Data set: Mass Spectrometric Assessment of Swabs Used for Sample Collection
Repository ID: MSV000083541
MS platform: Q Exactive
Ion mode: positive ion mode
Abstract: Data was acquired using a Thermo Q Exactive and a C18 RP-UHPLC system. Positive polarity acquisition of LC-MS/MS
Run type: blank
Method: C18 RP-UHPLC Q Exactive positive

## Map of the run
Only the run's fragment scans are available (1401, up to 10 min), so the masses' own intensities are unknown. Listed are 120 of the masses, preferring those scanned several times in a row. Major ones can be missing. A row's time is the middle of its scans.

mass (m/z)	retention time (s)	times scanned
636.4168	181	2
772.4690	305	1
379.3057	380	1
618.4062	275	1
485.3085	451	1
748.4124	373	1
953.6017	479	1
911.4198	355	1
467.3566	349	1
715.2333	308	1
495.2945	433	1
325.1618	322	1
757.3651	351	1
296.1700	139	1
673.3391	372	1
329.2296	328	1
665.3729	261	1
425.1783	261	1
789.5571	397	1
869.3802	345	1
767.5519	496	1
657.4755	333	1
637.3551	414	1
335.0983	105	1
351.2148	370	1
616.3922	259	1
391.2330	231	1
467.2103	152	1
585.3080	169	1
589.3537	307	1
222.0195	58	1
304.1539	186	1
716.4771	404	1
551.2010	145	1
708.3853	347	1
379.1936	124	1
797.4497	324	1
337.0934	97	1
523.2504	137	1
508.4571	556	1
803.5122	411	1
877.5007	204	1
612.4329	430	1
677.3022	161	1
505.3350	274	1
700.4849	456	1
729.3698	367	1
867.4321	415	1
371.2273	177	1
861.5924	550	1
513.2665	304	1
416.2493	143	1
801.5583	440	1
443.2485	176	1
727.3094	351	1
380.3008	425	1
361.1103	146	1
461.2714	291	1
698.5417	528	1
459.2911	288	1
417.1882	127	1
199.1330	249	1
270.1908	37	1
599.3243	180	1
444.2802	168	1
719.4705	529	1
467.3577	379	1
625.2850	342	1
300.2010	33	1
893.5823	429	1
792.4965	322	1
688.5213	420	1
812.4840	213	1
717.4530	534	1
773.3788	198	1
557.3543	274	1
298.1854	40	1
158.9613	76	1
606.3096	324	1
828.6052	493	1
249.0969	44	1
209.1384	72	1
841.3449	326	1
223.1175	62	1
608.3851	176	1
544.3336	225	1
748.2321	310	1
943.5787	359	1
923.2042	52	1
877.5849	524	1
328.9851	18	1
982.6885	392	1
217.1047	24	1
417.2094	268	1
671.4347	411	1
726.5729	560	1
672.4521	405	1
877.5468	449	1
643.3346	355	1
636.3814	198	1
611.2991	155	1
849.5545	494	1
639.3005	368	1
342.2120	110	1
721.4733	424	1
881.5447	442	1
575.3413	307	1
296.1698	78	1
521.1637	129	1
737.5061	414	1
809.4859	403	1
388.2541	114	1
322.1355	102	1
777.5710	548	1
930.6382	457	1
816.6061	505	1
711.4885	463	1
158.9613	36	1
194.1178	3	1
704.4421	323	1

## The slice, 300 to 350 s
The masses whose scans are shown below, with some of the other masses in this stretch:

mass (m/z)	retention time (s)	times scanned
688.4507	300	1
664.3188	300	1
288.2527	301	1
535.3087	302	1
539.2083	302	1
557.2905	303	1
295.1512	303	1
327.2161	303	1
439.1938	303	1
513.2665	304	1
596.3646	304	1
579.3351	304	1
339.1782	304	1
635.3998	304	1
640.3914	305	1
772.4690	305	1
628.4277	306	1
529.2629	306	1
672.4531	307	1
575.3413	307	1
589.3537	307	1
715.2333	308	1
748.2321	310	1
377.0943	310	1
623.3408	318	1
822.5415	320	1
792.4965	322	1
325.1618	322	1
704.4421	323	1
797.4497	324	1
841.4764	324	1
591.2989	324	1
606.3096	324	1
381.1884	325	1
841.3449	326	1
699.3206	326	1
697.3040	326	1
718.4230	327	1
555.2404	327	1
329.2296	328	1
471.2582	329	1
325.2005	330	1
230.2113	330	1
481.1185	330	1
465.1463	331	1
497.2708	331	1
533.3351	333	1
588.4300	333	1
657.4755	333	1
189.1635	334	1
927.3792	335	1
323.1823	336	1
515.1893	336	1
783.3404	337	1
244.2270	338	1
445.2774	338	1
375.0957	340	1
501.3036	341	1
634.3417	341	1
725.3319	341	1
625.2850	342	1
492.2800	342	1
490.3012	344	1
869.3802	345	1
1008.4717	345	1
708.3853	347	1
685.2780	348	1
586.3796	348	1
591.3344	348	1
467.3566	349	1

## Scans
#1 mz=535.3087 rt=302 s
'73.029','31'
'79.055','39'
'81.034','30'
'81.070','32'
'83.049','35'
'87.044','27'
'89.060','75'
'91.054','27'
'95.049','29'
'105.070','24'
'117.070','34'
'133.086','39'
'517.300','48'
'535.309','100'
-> Formula only (level 4): ion C30H47O6S+; adduct uncertain.
Peaks: 535.309 C30H47O6S+ (precursor) | 517.300 C30H45O5S+ loss of H2O | 117.070 C9H9+ | 105.070 C8H9+ | 95.049 C6H7O+ | 91.054 C7H7+ | 87.044 C4H7O2+ | 83.049 C5H7O+ | 81.070 C6H9+ | 81.034 C5H5O+ | 79.055 C6H7+ | 73.029 C3H5O2+

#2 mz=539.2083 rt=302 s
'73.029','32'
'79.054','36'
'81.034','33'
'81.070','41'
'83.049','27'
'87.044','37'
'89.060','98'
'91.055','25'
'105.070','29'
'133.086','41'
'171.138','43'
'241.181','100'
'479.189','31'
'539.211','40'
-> Neutral losses: C2H4O2 to 479.189. Tentative formulas, best first: C21H35N2O14+, score 0.88. The first would be C21H34N2O14 as [M+H]+. Under C21H35N2O14+: fragment formulas: 479.189 C19H31N2O12+, 241.181 C14H25O3+, 171.138 C10H19O2+, 105.070 C8H9+, 91.055 C7H7+, 89.060 C4H9O2+, 87.044 C4H7O2+, 83.049 C5H7O+, 81.070 C6H9+, 81.034 C5H5O+, 79.054 C6H7+, 73.029 C3H5O2+. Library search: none.

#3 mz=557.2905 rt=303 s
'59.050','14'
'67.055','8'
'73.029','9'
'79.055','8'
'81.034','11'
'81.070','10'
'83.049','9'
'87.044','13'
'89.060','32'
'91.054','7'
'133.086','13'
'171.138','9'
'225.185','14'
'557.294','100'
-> Fragments with one fitting formula: 171.138 C10H19O2+, 91.054 C7H7+, 89.060 C4H9O2+, 87.044 C4H7O2+, 83.049 C5H7O+, 81.070 C6H9+, 81.034 C5H5O+, 79.055 C6H7+, 73.029 C3H5O2+, 67.055 C5H7+, 59.050 C3H7O+. Commonly read as 91.054 (benzyl or tropylium), 89.060 (polyethylene glycol unit), though other structures fit. No confident formula. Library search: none.

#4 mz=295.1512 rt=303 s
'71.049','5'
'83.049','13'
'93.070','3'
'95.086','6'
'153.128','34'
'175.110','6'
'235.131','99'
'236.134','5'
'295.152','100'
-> Best ion formula, uncertain: C14H24NaO5+. This spectrum alone may not be enough to confirm it. Estimated probability 0.56.
Peaks: 295.152 C14H24NaO5+ (precursor) | 235.131 C12H20NaO3+ loss of C2H4O2 | 175.110 C10H16NaO+ loss of C4H8O4 | 153.128 C10H17O+ loss of C4H7NaO4 | 95.086 C7H11+ | 83.049 C5H7O+ | 71.049 C4H7O+
Structure candidates for C14H24O5 [M+Na]+, most likely first: 0.17 CC(=O)OC1CC(C(C)(C)O)C(OC(C)=O)CC1C | 0.03 CC(=O)OCC(C)C1OCC(OC(C)=O)C(C)C1C | 0.03 CCC1(C(C)C)OC(OC(C)=O)C(OC(C)=O)C1C | 0.77 other

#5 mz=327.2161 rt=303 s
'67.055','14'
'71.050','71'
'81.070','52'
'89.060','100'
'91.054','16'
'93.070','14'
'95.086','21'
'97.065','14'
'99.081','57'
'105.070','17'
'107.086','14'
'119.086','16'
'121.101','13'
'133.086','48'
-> Likely formula C18H30O5 ([M+H]+, ion C18H31O5+). Estimated probability 0.71.
Peaks: 121.101 C9H13+ | 119.086 C9H11+ | 107.086 C8H11+ | 105.070 C8H9+ | 99.081 C6H11O+ | 97.065 C6H9O+ | 95.086 C7H11+ | 93.070 C7H9+ | 91.054 C7H7+ | 81.070 C6H9+ | 71.050 C4H7O+ | 67.055 C5H7+

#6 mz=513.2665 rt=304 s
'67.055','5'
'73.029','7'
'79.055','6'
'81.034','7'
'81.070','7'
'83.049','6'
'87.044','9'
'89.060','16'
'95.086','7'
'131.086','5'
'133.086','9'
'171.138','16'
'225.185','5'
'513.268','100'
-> Fragments with one fitting formula: 171.138 C10H19O2+, 131.086 C10H11+, 95.086 C7H11+, 89.060 C4H9O2+, 87.044 C4H7O2+, 83.049 C5H7O+, 81.070 C6H9+, 81.034 C5H5O+, 79.055 C6H7+, 73.029 C3H5O2+, 67.055 C5H7+. Commonly read as 89.060 (polyethylene glycol unit), though other structures fit. Tentative formulas, best first: C24H42NaO10+, score 0.31. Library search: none.

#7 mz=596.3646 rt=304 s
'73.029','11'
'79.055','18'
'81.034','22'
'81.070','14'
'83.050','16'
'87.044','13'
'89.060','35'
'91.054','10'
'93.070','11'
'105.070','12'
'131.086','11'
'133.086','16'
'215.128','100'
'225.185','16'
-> Likely formula C28H50O12 ([M+NH4]+, ion C28H54NO12+). Estimated probability 0.74.
Peaks: 225.185 C14H25O2+ | 215.128 C11H19O4+ | 131.086 C10H11+ | 105.070 C8H9+ | 93.070 C7H9+ | 91.054 C7H7+ | 89.060 C4H9O2+ | 87.044 C4H7O2+ | 83.050 C5H7O+ | 81.070 C6H9+ | 81.034 C5H5O+ | 79.055 C6H7+ | 73.029 C3H5O2+
Structure candidates for C28H50O12 [M+NH4]+, most likely first: 0.10 O=C(O)CCCCCCCC(=O)OCCOCCOCCOCCOCCOC(=O)CCCCCCCC(=O)O (in silico) | 0.90 other

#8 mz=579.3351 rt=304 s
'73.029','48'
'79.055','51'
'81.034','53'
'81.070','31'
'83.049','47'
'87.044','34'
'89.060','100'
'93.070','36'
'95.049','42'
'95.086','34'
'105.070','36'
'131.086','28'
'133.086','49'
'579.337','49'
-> Best ion formula, uncertain: C28H51O12+. Another ion of the same compound would help confirm this. Estimated probability 0.66.
Peaks: 579.337 C28H51O12+ (precursor) | 131.086 C10H11+ | 105.070 C8H9+ | 95.086 C7H11+ | 95.049 C6H7O+ | 93.070 C7H9+ | 89.060 C4H9O2+ | 87.044 C4H7O2+ | 83.049 C5H7O+ | 81.070 C6H9+ | 81.034 C5H5O+ | 79.055 C6H7+ | 73.029 C3H5O2+

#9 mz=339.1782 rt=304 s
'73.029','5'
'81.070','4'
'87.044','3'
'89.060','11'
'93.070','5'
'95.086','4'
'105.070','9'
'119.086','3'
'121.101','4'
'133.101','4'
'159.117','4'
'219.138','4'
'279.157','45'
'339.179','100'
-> Likely formula C16H28O6 ([M+Na]+, ion C16H28NaO6+). Estimated probability 0.88.
Peaks: 339.179 C16H28NaO6+ (precursor) | 279.157 C14H24NaO4+ loss of C2H4O2 | 219.138 C14H19O2+ | 159.117 C12H15+ | 121.101 C9H13+ | 119.086 C9H11+ | 105.070 C8H9+ | 95.086 C7H11+ | 93.070 C7H9+ | 89.060 C4H9O2+ | 87.044 C4H7O2+ | 81.070 C6H9+ | 73.029 C3H5O2+

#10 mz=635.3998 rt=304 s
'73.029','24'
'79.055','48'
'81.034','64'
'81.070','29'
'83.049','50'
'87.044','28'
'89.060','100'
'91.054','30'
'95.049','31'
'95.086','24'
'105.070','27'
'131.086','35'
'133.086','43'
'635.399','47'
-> Tentative formulas, best first: C32H59O12+, score 0.75. The first would be C32H58O12 as [M+H]+. Under C32H59O12+: assigned product ions: 131.086 C10H11+, 105.070 C8H9+, 95.086 C7H11+, 95.049 C6H7O+, 91.054 C7H7+, 89.060 C4H9O2+, 87.044 C4H7O2+, 83.049 C5H7O+, 81.070 C6H9+, 81.034 C5H5O+, 79.055 C6H7+, 73.029 C3H5O2+. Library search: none.

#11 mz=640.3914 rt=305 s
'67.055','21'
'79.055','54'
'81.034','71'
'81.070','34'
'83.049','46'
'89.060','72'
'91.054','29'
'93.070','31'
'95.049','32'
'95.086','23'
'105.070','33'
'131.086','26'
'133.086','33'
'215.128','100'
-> Tentative formulas, best first: C30H58NO13+, score 0.51. The first would be C30H54O13 as [M+NH4]+. Under C30H58NO13+: peaks explained: 215.128 C11H19O4+, 131.086 C10H11+, 105.070 C8H9+, 95.086 C7H11+, 95.049 C6H7O+, 93.070 C7H9+, 91.054 C7H7+, 89.060 C4H9O2+, 83.049 C5H7O+, 81.070 C6H9+, 81.034 C5H5O+, 79.055 C6H7+, 67.055 C5H7+. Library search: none.

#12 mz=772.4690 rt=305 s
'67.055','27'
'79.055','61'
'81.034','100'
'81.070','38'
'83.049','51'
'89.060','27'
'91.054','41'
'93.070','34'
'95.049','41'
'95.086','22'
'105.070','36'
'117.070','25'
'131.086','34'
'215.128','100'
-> Fragments with one fitting formula: 131.086 C10H11+, 117.070 C9H9+, 105.070 C8H9+, 95.086 C7H11+, 95.049 C6H7O+, 93.070 C7H9+, 91.054 C7H7+, 89.060 C4H9O2+, 83.049 C5H7O+, 81.070 C6H9+, 81.034 C5H5O+, 79.055 C6H7+, 67.055 C5H7+. Commonly read as 91.054 (benzyl or tropylium), 89.060 (polyethylene glycol unit), though other structures fit. No confident formula. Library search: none.

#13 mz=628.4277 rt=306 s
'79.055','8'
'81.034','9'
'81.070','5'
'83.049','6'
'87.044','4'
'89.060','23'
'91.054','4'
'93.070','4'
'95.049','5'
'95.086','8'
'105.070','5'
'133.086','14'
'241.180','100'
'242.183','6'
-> Likely formula C30H58O12 ([M+NH4]+, ion C30H62NO12+). Estimated probability 0.81.
Peaks: 241.180 C14H25O3+ | 105.070 C8H9+ | 95.086 C7H11+ | 95.049 C6H7O+ | 93.070 C7H9+ | 91.054 C7H7+ | 89.060 C4H9O2+ | 87.044 C4H7O2+ | 83.049 C5H7O+ | 81.070 C6H9+ | 81.034 C5H5O+ | 79.055 C6H7+

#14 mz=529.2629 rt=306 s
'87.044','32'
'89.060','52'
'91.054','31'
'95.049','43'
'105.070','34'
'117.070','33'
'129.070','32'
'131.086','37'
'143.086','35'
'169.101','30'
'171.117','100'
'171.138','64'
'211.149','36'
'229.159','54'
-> Likely formula C26H40O11 ([M+H]+, ion C26H41O11+). Estimated probability 0.79.
Peaks: 229.159 C16H21O+ | 211.149 C16H19+ | 171.138 C10H19O2+ | 171.117 C13H15+ | 169.101 C13H13+ | 143.086 C11H11+ | 131.086 C10H11+ | 129.070 C10H9+ | 117.070 C9H9+ | 105.070 C8H9+ | 95.049 C6H7O+ | 91.054 C7H7+ | 89.060 C4H9O2+ | 87.044 C4H7O2+

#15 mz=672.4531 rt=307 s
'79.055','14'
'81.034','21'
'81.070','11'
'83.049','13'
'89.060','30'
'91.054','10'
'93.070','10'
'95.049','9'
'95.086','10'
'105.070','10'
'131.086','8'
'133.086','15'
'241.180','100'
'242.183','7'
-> Likely formula C32H62O13 ([M+NH4]+, ion C32H66NO13+). Estimated probability 0.82.
Peaks: 241.180 C14H25O3+ | 131.086 C10H11+ | 105.070 C8H9+ | 95.086 C7H11+ | 95.049 C6H7O+ | 93.070 C7H9+ | 91.054 C7H7+ | 89.060 C4H9O2+ | 83.049 C5H7O+ | 81.070 C6H9+ | 81.034 C5H5O+ | 79.055 C6H7+

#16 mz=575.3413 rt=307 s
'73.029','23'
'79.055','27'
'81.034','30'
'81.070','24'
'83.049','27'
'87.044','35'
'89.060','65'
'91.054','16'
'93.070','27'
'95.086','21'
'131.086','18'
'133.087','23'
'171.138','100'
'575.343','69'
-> Fragments with one fitting formula: 171.138 C10H19O2+, 131.086 C10H11+, 95.086 C7H11+, 93.070 C7H9+, 91.054 C7H7+, 89.060 C4H9O2+, 87.044 C4H7O2+, 83.049 C5H7O+, 81.070 C6H9+, 81.034 C5H5O+, 79.055 C6H7+, 73.029 C3H5O2+. Commonly read as 91.054 (benzyl or tropylium), 89.060 (polyethylene glycol unit), though other structures fit. Tentative formulas, best first: C29H51O11+, score 0.44. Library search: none.

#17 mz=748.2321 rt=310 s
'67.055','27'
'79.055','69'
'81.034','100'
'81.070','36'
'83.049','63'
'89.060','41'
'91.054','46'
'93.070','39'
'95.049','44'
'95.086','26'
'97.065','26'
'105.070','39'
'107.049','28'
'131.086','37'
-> Fragments with one fitting formula: 131.086 C10H11+, 107.049 C7H7O+, 105.070 C8H9+, 97.065 C6H9O+, 95.086 C7H11+, 95.049 C6H7O+, 93.070 C7H9+, 91.054 C7H7+, 89.060 C4H9O2+, 83.049 C5H7O+, 81.070 C6H9+, 81.034 C5H5O+, 79.055 C6H7+, 67.055 C5H7+. Commonly read as 91.054 (benzyl or tropylium), 89.060 (polyethylene glycol unit), though other structures fit. Tentative formulas, best first: C31H42NO20+, score 0.13. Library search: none.

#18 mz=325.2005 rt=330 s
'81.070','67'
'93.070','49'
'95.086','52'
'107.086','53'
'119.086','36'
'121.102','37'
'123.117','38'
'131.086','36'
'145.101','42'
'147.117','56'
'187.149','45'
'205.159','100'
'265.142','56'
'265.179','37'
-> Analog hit: Sterebin A | CC(=O)C=CC1C(C)(O)C(O)C(O)C2C(C)(C)CCCC21C | [M+H]+ | delta +13.9793 | +O -H2. Ion C18H29O5+, neutral C18H28O5. The link is tentative.
Peaks: 187.149 C14H19+ loss of C4H10O5 | 147.117 C11H15+ loss of C7H14O5 | 145.101 C11H13+ loss of C7H16O5 | 131.086 C10H11+ loss of C8H18O5 | 123.117 C9H15+ | 121.102 C9H13+ | 119.086 C9H11+ | 107.086 C8H11+ | 95.086 C7H11+ | 93.070 C7H9+ | 81.070 C6H9+

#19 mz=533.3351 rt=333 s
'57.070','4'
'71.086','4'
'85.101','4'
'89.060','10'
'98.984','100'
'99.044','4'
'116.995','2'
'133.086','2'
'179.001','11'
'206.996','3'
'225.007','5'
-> Fragments with one fitting formula: 89.060 C4H9O2+. Tentative formulas, best first: C26H50N2O7P+, score 0.29. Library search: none.

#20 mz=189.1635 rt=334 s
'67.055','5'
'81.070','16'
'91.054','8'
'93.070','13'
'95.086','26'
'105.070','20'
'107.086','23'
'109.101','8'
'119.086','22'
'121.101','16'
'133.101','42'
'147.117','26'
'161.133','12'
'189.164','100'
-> The ion is C14H21+. Estimated probability 1.00.
Peaks: 189.164 C14H21+ (precursor) | 161.133 C12H17+ loss of C2H4 | 147.117 C11H15+ loss of C3H6 | 121.101 C9H13+ loss of C5H8 | 119.086 C9H11+ loss of C5H10 | 109.101 C8H13+ loss of C6H8 | 107.086 C8H11+ loss of C6H10 | 105.070 C8H9+ loss of C6H12 | 95.086 C7H11+ loss of C7H10 | 93.070 C7H9+ loss of C7H12 | 91.054 C7H7+ loss of C7H14 | 81.070 C6H9+ loss of C8H12 | 67.055 C5H7+ loss of C9H14

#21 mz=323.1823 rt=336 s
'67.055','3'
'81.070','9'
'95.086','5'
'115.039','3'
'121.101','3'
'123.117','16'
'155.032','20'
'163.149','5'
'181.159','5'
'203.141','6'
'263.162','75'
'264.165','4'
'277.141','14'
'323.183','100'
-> Likely formula C16H28O5 ([M+Na]+, ion C16H28NaO5+). Estimated probability 0.95.
Peaks: 323.183 C16H28NaO5+ (precursor) | 277.141 C14H22NaO4+ loss of C2H6O | 263.162 C14H24NaO3+ loss of C2H4O2 | 203.141 C12H20NaO+ loss of C4H8O4 | 181.159 C12H21O+ loss of C4H7NaO4 | 163.149 C12H19+ loss of C4H9NaO5 | 155.032 C5H8NaO4+ loss of C11H20O | 123.117 C9H15+ | 115.039 C5H7O3+ | 95.086 C7H11+ | 81.070 C6H9+ | 67.055 C5H7+

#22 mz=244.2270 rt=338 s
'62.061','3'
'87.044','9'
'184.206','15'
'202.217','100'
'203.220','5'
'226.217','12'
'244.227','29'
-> Likely formula C14H29NO2 ([M+H]+, ion C14H30NO2+). Estimated probability 0.99. Likely class: Carboxylic acids and derivatives.
Peaks: 244.227 C14H30NO2+ (precursor) | 226.217 C14H28NO+ loss of H2O | 202.217 C12H28NO+ loss of C2H2O | 184.206 C12H26N+ loss of C2H4O2 | 87.044 C4H7O2+ loss of C10H23N
Structure candidates for C14H29NO2 [M+H]+, most likely first: 0.21 CCCCCCCCCCN(CCO)C(C)=O (in silico) | 0.79 other

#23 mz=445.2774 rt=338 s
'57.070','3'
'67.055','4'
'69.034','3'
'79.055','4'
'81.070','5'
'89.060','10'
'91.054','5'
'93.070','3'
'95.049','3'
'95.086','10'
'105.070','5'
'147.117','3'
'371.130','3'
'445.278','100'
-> Fragments with one fitting formula: 147.117 C11H15+, 105.070 C8H9+, 95.086 C7H11+, 95.049 C6H7O+, 93.070 C7H9+, 91.054 C7H7+, 89.060 C4H9O2+, 81.070 C6H9+, 79.055 C6H7+, 69.034 C4H5O+, 67.055 C5H7+, 57.070 C4H9+. Commonly read as 91.054 (benzyl or tropylium), 89.060 (polyethylene glycol unit), though other structures fit. No confident formula. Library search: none.

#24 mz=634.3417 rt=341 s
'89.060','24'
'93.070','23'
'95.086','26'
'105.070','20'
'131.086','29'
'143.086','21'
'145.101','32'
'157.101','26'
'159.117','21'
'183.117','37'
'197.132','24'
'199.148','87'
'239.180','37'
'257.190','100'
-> Likely formula C30H48O13 ([M+NH4]+, ion C30H52NO13+). Estimated probability 0.98.
Peaks: 257.190 C18H25O+ | 239.180 C18H23+ | 199.148 C15H19+ | 197.132 C15H17+ | 183.117 C14H15+ | 159.117 C12H15+ | 157.101 C12H13+ | 145.101 C11H13+ | 143.086 C11H11+ | 131.086 C10H11+ | 105.070 C8H9+ | 95.086 C7H11+ | 93.070 C7H9+ | 89.060 C4H9O2+

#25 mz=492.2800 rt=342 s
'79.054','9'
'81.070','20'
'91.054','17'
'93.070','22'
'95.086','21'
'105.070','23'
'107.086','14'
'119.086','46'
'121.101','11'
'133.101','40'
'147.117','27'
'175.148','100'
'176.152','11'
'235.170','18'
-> Likely formula C23H38O10 ([M+NH4]+, ion C23H42NO10+). Estimated probability 0.97. Likely class: Carboxylic acids and derivatives.
Peaks: 235.170 C15H23O2+ | 175.148 C13H19+ | 147.117 C11H15+ | 121.101 C9H13+ | 119.086 C9H11+ | 107.086 C8H11+ | 105.070 C8H9+ | 95.086 C7H11+ | 93.070 C7H9+ | 91.054 C7H7+ | 81.070 C6H9+ | 79.054 C6H7+

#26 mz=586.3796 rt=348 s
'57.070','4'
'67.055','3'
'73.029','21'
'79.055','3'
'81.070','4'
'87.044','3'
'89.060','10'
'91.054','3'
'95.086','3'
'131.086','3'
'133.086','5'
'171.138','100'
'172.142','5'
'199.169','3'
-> Likely formula C27H52O12 ([M+NH4]+, ion C27H56NO12+). Estimated probability 0.98. Likely class: Carboxylic acids and derivatives.
Peaks: 171.138 C10H19O2+ | 89.060 C4H9O2+ | 73.029 C3H5O2+
Structure candidates for C27H52O12 [M+NH4]+, most likely first: 0.48 CCCCCCCC(=O)OCCOCCOCCOCCOCCOCCOCCOCCOCCC(=O)O | 0.18 CCCCC(CC)C(=O)OCCOCCOCCOCCOCCOCCOCCOCCOCCC(=O)O | 0.04 CCCCCCCC(=O)OCCOCCOCCOCCOCCOCCOCCOCCOCC(=O)OC | 0.30 other

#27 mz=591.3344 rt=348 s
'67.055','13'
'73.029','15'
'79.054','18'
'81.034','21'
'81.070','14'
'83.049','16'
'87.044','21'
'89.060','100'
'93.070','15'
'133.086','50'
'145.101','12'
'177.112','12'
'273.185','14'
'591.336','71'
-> Comes out with scan 26, and the two masses fit one molecule, C27H52O12, as [M+NH4]+ there and [M+Na]+ here. That would make the ion C27H52NaO12+.
Peaks: 591.336 C27H52NaO12+ (precursor) | 273.185 C18H25O2+ | 145.101 C11H13+ | 93.070 C7H9+ | 89.060 C4H9O2+ | 87.044 C4H7O2+ | 83.049 C5H7O+ | 81.070 C6H9+ | 81.034 C5H5O+ | 79.054 C6H7+ | 73.029 C3H5O2+ | 67.055 C5H7+

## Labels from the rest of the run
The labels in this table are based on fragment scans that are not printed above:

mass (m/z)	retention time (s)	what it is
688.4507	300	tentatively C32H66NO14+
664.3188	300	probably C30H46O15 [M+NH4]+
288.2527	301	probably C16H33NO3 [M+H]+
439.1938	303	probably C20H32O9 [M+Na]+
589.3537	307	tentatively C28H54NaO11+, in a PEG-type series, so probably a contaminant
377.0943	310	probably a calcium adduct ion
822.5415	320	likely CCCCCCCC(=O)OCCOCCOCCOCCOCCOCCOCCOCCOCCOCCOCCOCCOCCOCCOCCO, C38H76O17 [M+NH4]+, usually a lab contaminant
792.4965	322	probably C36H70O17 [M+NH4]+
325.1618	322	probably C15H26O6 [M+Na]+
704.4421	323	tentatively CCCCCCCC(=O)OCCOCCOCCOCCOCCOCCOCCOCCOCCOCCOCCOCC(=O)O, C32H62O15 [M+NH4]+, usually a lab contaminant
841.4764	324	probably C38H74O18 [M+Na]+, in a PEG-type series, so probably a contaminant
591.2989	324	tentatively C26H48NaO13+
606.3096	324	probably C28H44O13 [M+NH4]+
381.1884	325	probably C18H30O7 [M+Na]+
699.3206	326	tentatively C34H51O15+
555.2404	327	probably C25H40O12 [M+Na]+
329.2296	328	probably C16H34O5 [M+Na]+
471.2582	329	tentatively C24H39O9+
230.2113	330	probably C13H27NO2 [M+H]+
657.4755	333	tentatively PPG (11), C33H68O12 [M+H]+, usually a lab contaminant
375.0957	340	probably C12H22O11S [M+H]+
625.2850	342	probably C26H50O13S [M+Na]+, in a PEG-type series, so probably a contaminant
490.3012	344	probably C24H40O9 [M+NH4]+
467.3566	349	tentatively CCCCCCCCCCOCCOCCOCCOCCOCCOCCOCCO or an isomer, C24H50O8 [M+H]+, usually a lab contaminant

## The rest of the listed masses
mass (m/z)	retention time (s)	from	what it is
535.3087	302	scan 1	C30H47O6S+
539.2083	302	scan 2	unlabelled
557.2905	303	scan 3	unlabelled
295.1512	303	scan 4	tentatively C14H24NaO5+
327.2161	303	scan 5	probably C18H30O5 [M+H]+
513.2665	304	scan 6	unlabelled
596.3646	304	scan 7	probably C28H50O12 [M+NH4]+
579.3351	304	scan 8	tentatively C28H51O12+
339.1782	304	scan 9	probably C16H28O6 [M+Na]+
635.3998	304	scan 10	unlabelled
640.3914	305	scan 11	unlabelled
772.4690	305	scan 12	unlabelled
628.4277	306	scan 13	probably C30H58O12 [M+NH4]+
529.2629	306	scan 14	probably C26H40O11 [M+H]+
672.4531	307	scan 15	probably C32H62O13 [M+NH4]+
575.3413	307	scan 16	unlabelled
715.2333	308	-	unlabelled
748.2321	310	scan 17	unlabelled
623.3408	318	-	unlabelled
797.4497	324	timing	probably [M+Na]+ of the molecule that gives 792.4965 (C36H70O17)
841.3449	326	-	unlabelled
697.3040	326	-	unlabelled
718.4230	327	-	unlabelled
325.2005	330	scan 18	probably C18H28O5 [M+H]+
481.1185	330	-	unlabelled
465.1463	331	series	probably a PEG-type polymer or detergent, in a series with steps of C2H4O
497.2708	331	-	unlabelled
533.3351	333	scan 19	unlabelled
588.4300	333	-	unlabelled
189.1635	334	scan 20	C14H21+
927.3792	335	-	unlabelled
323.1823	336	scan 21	probably C16H28O5 [M+Na]+
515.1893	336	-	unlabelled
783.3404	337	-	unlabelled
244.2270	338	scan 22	probably C14H29NO2 [M+H]+
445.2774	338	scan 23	unlabelled
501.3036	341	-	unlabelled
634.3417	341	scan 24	probably C30H48O13 [M+NH4]+
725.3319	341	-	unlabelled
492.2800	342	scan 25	probably C23H38O10 [M+NH4]+
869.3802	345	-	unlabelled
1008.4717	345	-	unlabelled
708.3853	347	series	probably a PEG-type polymer or detergent, in a series with steps of C2H4O
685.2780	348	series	probably a PEG-type polymer or detergent, in a series with steps of C2H4O
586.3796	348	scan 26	probably C27H52O12 [M+NH4]+
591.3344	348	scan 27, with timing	probably [M+Na]+ of the molecule that gives 586.3796 (C27H52O12)

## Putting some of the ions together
- At 322 s, 2 masses probably come from one molecule, C36H70O17: 792.4965 [M+NH4]+ and 797.4497 [M+Na]+.
- At 348 s, 2 masses probably come from one molecule, C27H52O12: 586.3796 [M+NH4]+ and 591.3344 [M+Na]+.